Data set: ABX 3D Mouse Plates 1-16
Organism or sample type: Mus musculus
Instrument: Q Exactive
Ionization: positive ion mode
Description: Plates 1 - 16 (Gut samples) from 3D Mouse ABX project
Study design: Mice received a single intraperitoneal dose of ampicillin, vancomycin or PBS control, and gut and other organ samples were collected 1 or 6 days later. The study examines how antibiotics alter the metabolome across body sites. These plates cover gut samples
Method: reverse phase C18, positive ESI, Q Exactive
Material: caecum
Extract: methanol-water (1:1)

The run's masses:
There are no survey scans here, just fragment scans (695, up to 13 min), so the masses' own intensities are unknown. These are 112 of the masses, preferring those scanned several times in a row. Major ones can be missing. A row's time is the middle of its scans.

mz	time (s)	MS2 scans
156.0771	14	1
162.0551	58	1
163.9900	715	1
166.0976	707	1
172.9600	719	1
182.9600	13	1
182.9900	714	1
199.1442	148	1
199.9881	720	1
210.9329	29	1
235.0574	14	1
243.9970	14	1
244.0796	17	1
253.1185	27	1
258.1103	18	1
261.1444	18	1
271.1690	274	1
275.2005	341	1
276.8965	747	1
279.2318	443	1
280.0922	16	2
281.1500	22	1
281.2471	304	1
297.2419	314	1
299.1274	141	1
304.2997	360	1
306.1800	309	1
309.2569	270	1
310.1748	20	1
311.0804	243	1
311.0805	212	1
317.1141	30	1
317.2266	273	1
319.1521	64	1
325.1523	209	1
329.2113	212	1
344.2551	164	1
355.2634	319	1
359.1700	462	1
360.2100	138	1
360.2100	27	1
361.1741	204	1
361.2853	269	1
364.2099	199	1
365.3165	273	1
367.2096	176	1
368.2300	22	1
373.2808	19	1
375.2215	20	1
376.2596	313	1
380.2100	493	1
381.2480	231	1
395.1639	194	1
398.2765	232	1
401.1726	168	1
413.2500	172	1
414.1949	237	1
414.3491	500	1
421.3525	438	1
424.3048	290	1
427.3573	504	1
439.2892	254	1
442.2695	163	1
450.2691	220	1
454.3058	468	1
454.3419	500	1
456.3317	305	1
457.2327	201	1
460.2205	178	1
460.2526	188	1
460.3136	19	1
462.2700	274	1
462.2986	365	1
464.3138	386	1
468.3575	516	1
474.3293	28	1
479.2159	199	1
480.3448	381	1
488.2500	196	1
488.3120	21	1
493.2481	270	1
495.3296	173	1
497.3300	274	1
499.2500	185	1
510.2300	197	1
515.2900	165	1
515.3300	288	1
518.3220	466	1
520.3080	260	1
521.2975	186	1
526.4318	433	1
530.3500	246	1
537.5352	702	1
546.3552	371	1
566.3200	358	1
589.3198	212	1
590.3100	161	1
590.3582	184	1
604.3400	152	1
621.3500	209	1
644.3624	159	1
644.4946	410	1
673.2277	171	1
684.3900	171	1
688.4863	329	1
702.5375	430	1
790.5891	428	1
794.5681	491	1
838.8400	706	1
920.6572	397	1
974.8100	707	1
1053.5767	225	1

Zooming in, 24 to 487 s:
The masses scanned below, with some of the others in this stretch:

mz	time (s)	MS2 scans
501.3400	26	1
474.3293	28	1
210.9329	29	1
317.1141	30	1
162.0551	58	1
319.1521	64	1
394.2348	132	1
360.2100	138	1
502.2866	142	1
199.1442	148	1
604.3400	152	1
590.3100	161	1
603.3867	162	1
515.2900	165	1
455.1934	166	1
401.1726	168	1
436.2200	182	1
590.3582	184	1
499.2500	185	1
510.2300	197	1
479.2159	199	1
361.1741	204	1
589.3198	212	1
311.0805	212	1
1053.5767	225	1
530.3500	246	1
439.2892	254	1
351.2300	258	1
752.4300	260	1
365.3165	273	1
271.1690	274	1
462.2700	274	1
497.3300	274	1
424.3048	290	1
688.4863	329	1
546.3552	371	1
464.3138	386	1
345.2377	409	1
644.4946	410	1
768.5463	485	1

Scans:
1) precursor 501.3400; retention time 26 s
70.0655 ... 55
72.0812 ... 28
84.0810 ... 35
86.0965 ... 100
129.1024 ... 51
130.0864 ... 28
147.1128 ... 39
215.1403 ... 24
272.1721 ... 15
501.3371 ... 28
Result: The ion is C23H45N6O6+. (p = 0.97). Class: Polypeptides.
Fragment ions: 70.0655 = C4H8N+; 72.0812 = C4H10N+; 84.0810 = C5H10N+; 86.0965 = C5H12N+; 129.1024 = C6H13N2O+; 130.0864 = C6H12NO2+; 147.1128 = C6H15N2O2+; 215.1403 = C10H19N2O3+; 272.1721 = C11H22N5O3+; 501.3371 = C23H45N6O6+ precursor

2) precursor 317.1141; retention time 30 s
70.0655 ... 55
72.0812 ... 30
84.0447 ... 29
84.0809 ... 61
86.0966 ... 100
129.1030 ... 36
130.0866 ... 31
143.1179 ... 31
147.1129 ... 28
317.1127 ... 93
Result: The ion is C11H22N2NaO5S+. Another ion of the same compound would help confirm this. (p = 0.97).
Fragment ions: 70.0655 = C4H8N+; 72.0812 = C4H10N+; 84.0447 = C4H6NO+; 84.0809 = C5H10N+; 86.0966 = C5H12N+; 129.1030 = C6H13N2O+; 130.0866 = C6H12NO2+; 143.1179 = C7H15N2O+; 147.1129 = C6H15N2O2+; 317.1127 = C11H22N2NaO5S+ precursor

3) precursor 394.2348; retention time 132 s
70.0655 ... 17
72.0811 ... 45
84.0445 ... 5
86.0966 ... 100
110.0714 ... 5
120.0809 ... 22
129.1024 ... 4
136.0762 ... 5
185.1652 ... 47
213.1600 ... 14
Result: Ion C20H32N3O5+, likely [M+H]+ of C20H31N3O5; structure open. (p = 0.99). Class: Polypeptides.
Fragment ions: 70.0655 = C4H8N+; 72.0811 = C4H10N+; 84.0445 = C4H6NO+; 86.0966 = C5H12N+; 110.0714 = C5H8N3+; 120.0809 = C8H10N+; 129.1024 = C6H13N2O+; 136.0762 = C8H10NO+; 185.1652 = C10H21N2O+; 213.1600 = C11H21N2O2+
Ranked candidates for C20H31N3O5 [M+H]+: Ile-Val-Tyr, CCC(C)C(N)C(=O)NC(C(=O)NC(Cc1ccc(O)cc1)C(=O)O)C(C)C (0.06); Val-Ile-Tyr, CCC(C)C(NC(=O)C(N)C(C)C)C(=O)NC(Cc1ccc(O)cc1)C(=O)O (0.05); other (0.89)

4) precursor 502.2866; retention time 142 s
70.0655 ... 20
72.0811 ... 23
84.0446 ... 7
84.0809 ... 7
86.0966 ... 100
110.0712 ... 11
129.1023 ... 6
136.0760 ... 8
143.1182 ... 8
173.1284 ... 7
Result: The ion is C22H40N5O8+. Another ion of the same compound would help confirm this. (p = 0.94).
Fragment ions: 70.0655 = C4H8N+; 72.0811 = C4H10N+; 84.0446 = C4H6NO+; 84.0809 = C5H10N+; 86.0966 = C5H12N+; 110.0712 = C5H8N3+; 129.1023 = C6H13N2O+; 136.0760 = C8H10NO+; 143.1182 = C7H15N2O+; 173.1284 = C8H17N2O2+

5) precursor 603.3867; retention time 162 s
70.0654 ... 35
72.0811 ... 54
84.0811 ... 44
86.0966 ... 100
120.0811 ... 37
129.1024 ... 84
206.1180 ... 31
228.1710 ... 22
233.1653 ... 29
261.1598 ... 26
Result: Ion C31H51N6O6+, likely [M+H]+ of C31H50N6O6; structure open. (p = 0.98).
Fragment ions: 70.0654 = C4H8N+; 72.0811 = C4H10N+; 84.0811 = C5H10N+; 86.0966 = C5H12N+; 120.0811 = C8H10N+; 129.1024 = C6H13N2O+; 206.1180 = C12H16NO2+; 228.1710 = C11H22N3O2+; 233.1653 = C14H21N2O+; 261.1598 = C15H21N2O2+
Ranked candidates for C31H50N6O6 [M+H]+: CCC(C)C(NC(=O)C(N)Cc1ccccc1)C(=O)NC(C(=O)NC(CCCCN)C(=O)N1CCCC1C(=O)O)C(C)C (in silico) (0.07); CCC(C)C(N)C(=O)NC(Cc1ccccc1)C(=O)NC(C(=O)NC(CCCCN)C(=O)N1CCCC1C(=O)O)C(C)C (in silico) (0.04); other (0.89)

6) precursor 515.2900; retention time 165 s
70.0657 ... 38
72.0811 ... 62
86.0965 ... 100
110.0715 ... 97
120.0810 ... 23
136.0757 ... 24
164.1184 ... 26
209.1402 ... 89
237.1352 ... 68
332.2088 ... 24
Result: Low-mass fragments fit 164.1184 C9H14N3+, 120.0810 C8H10N+, 110.0715 C5H8N3+, 86.0965 C5H12N+, 72.0811 C4H10N+, 70.0657 C4H8N+. Commonly read as 120.0810 (phenylalanine immonium), 110.0715 (histidine immonium), 86.0965 (leucine or isoleucine immonium), though other structures fit.

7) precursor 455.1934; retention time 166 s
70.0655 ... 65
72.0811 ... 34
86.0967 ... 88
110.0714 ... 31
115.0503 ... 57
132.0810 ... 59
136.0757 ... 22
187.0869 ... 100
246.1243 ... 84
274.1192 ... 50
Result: [M+H]+ of C23H26N4O6; probably NC(CO)C(=O)NC(Cc1c[nH]c2ccccc12)C(=O)NC(Cc1ccc(O)cc1)C(=O)O or a near isomer. (p = 0.77). Class: Polypeptides.
Fragment ions: 70.0655 = C4H8N+; 72.0811 = C4H10N+; 86.0967 = C5H12N+; 110.0714 = C5H8N3+; 115.0503 = C4H7N2O2+; 132.0810 = C9H10N+; 136.0757 = C8H10NO+; 187.0869 = C11H11N2O+; 246.1243 = C13H16N3O2+; 274.1192 = C14H16N3O3+

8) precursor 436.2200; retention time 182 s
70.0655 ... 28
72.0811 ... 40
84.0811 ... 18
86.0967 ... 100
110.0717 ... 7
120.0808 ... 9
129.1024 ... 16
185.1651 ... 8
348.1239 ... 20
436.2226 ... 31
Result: Tentative composition C20H35KN3O5+. Another ion of the same compound would help confirm this. (p = 0.75).
Fragment ions: 70.0655 = C4H8N+; 72.0811 = C4H10N+; 84.0811 = C5H10N+; 86.0967 = C5H12N+; 110.0717 = C5H8N3+; 120.0808 = C8H10N+; 129.1024 = C6H13N2O+; 185.1651 = C10H21N2O+; 436.2226 = C20H35KN3O5+ precursor

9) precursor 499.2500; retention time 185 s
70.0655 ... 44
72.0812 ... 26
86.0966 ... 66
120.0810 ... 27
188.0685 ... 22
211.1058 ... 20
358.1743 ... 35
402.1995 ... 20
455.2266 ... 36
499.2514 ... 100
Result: Ion C24H36N4NaO6+, likely [M+Na]+ of C24H36N4O6; structure open. (p = 0.92).
Fragment ions: 70.0655 = C4H8N+; 72.0812 = C4H10N+; 86.0966 = C5H12N+; 120.0810 = C8H10N+; 188.0685 = C9H11NNaO2+; 211.1058 = C8H16N2NaO3+; 358.1743 = C17H25N3NaO4+; 402.1995 = C19H29N3NaO5+; 455.2266 = C22H32N4NaO5+; 499.2514 = C24H36N4NaO6+ precursor
Ranked candidates for C24H36N4O6 [M+Na]+: CCC(C)C(N)C(=O)NC(C(=O)NC(Cc1ccccc1)C(=O)N1CCCC1C(=O)O)C(C)O (in silico) (0.10); CCC(C)C(NC(=O)C(N)C(C)O)C(=O)NC(Cc1ccccc1)C(=O)N1CCCC1C(=O)O (in silico) (0.04); other (0.86)

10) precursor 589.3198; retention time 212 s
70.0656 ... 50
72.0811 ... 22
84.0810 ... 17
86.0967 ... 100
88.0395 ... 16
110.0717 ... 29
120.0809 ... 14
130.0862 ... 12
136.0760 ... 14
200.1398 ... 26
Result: Tentative composition C30H45N4O8+. Another ion of the same compound would help confirm this. (p = 0.59).
Fragment ions: 70.0656 = C4H8N+; 72.0811 = C4H10N+; 84.0810 = C5H10N+; 86.0967 = C5H12N+; 88.0395 = C3H6NO2+; 110.0717 = C5H8N3+; 120.0809 = C8H10N+; 130.0862 = C6H12NO2+; 136.0760 = C8H10NO+; 200.1398 = C9H18N3O2+

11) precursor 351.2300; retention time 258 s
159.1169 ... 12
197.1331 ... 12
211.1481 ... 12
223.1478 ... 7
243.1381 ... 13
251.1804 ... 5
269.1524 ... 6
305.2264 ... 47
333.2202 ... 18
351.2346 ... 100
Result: Precursor loses H2O to 333.2202. Low-mass fragments fit 159.1169 C12H15+.

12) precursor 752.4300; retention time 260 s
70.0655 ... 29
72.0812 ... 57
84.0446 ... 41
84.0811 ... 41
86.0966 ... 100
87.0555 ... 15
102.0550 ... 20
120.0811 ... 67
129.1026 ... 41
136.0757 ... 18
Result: Candidate ion formulas, none certain: C46H62N3O2S2+, score 0.12. Low-mass fragments fit 129.1026 C6H13N2O+, 120.0811 C8H10N+, 102.0550 C4H8NO2+, 87.0555 C3H7N2O+, 86.0966 C5H12N+, 84.0811 C5H10N+, 84.0446 C4H6NO+, 72.0812 C4H10N+, 70.0655 C4H8N+. Commonly read as 120.0811 (phenylalanine immonium), 86.0966 (leucine or isoleucine immonium), 84.0811 (lysine or pipecolate immonium), though other structures fit.

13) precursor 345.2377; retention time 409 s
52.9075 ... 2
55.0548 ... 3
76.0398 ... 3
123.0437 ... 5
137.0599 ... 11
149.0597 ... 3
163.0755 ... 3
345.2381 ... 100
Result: Low-mass fragments fit 76.0398 C2H6NO2+, 55.0548 C4H7+.

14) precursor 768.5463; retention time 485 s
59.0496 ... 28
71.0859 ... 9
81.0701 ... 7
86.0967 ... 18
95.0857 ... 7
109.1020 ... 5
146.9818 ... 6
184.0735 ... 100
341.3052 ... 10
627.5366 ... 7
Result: Low-mass fragments fit 109.1020 C8H13+, 95.0857 C7H11+, 86.0967 C5H12N+, 81.0701 C6H9+, 71.0859 C5H11+, 59.0496 C3H7O+.

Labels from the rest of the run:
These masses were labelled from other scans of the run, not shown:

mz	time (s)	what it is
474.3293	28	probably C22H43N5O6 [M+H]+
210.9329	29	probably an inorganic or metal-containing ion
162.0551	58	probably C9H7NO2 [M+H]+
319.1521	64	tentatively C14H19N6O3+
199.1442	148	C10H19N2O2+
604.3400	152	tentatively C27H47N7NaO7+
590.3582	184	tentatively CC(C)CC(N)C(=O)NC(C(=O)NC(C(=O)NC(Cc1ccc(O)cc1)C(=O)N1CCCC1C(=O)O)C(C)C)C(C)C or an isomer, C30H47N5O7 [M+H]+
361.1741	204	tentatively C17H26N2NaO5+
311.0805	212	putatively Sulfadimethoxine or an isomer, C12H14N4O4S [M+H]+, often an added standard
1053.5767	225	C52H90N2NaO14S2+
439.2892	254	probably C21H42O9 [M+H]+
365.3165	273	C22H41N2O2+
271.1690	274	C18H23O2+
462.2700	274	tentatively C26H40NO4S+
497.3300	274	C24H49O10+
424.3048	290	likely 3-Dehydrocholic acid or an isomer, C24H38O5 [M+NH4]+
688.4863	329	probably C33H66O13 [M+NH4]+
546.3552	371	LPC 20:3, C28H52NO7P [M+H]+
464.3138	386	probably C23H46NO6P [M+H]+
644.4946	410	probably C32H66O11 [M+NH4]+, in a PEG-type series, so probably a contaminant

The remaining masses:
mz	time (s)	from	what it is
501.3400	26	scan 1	C23H45N6O6+
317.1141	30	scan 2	probably C11H22N2NaO5S+
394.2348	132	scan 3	probably C20H31N3O5 [M+H]+
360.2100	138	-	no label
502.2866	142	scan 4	probably C22H40N5O8+
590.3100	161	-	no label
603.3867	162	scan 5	probably C31H50N6O6 [M+H]+
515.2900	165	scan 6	no label
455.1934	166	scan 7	likely NC(CO)C(=O)NC(Cc1c[nH]c2ccccc12)C(=O)NC(Cc1ccc(O)cc1)C(=O)O or an isomer, C23H26N4O6 [M+H]+
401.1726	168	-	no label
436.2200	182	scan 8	tentatively C20H35KN3O5+
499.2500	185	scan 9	probably C24H36N4O6 [M+Na]+
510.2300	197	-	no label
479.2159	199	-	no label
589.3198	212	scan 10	tentatively C30H45N4O8+
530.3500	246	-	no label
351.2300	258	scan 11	no label
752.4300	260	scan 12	no label
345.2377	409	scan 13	no label
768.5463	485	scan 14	no label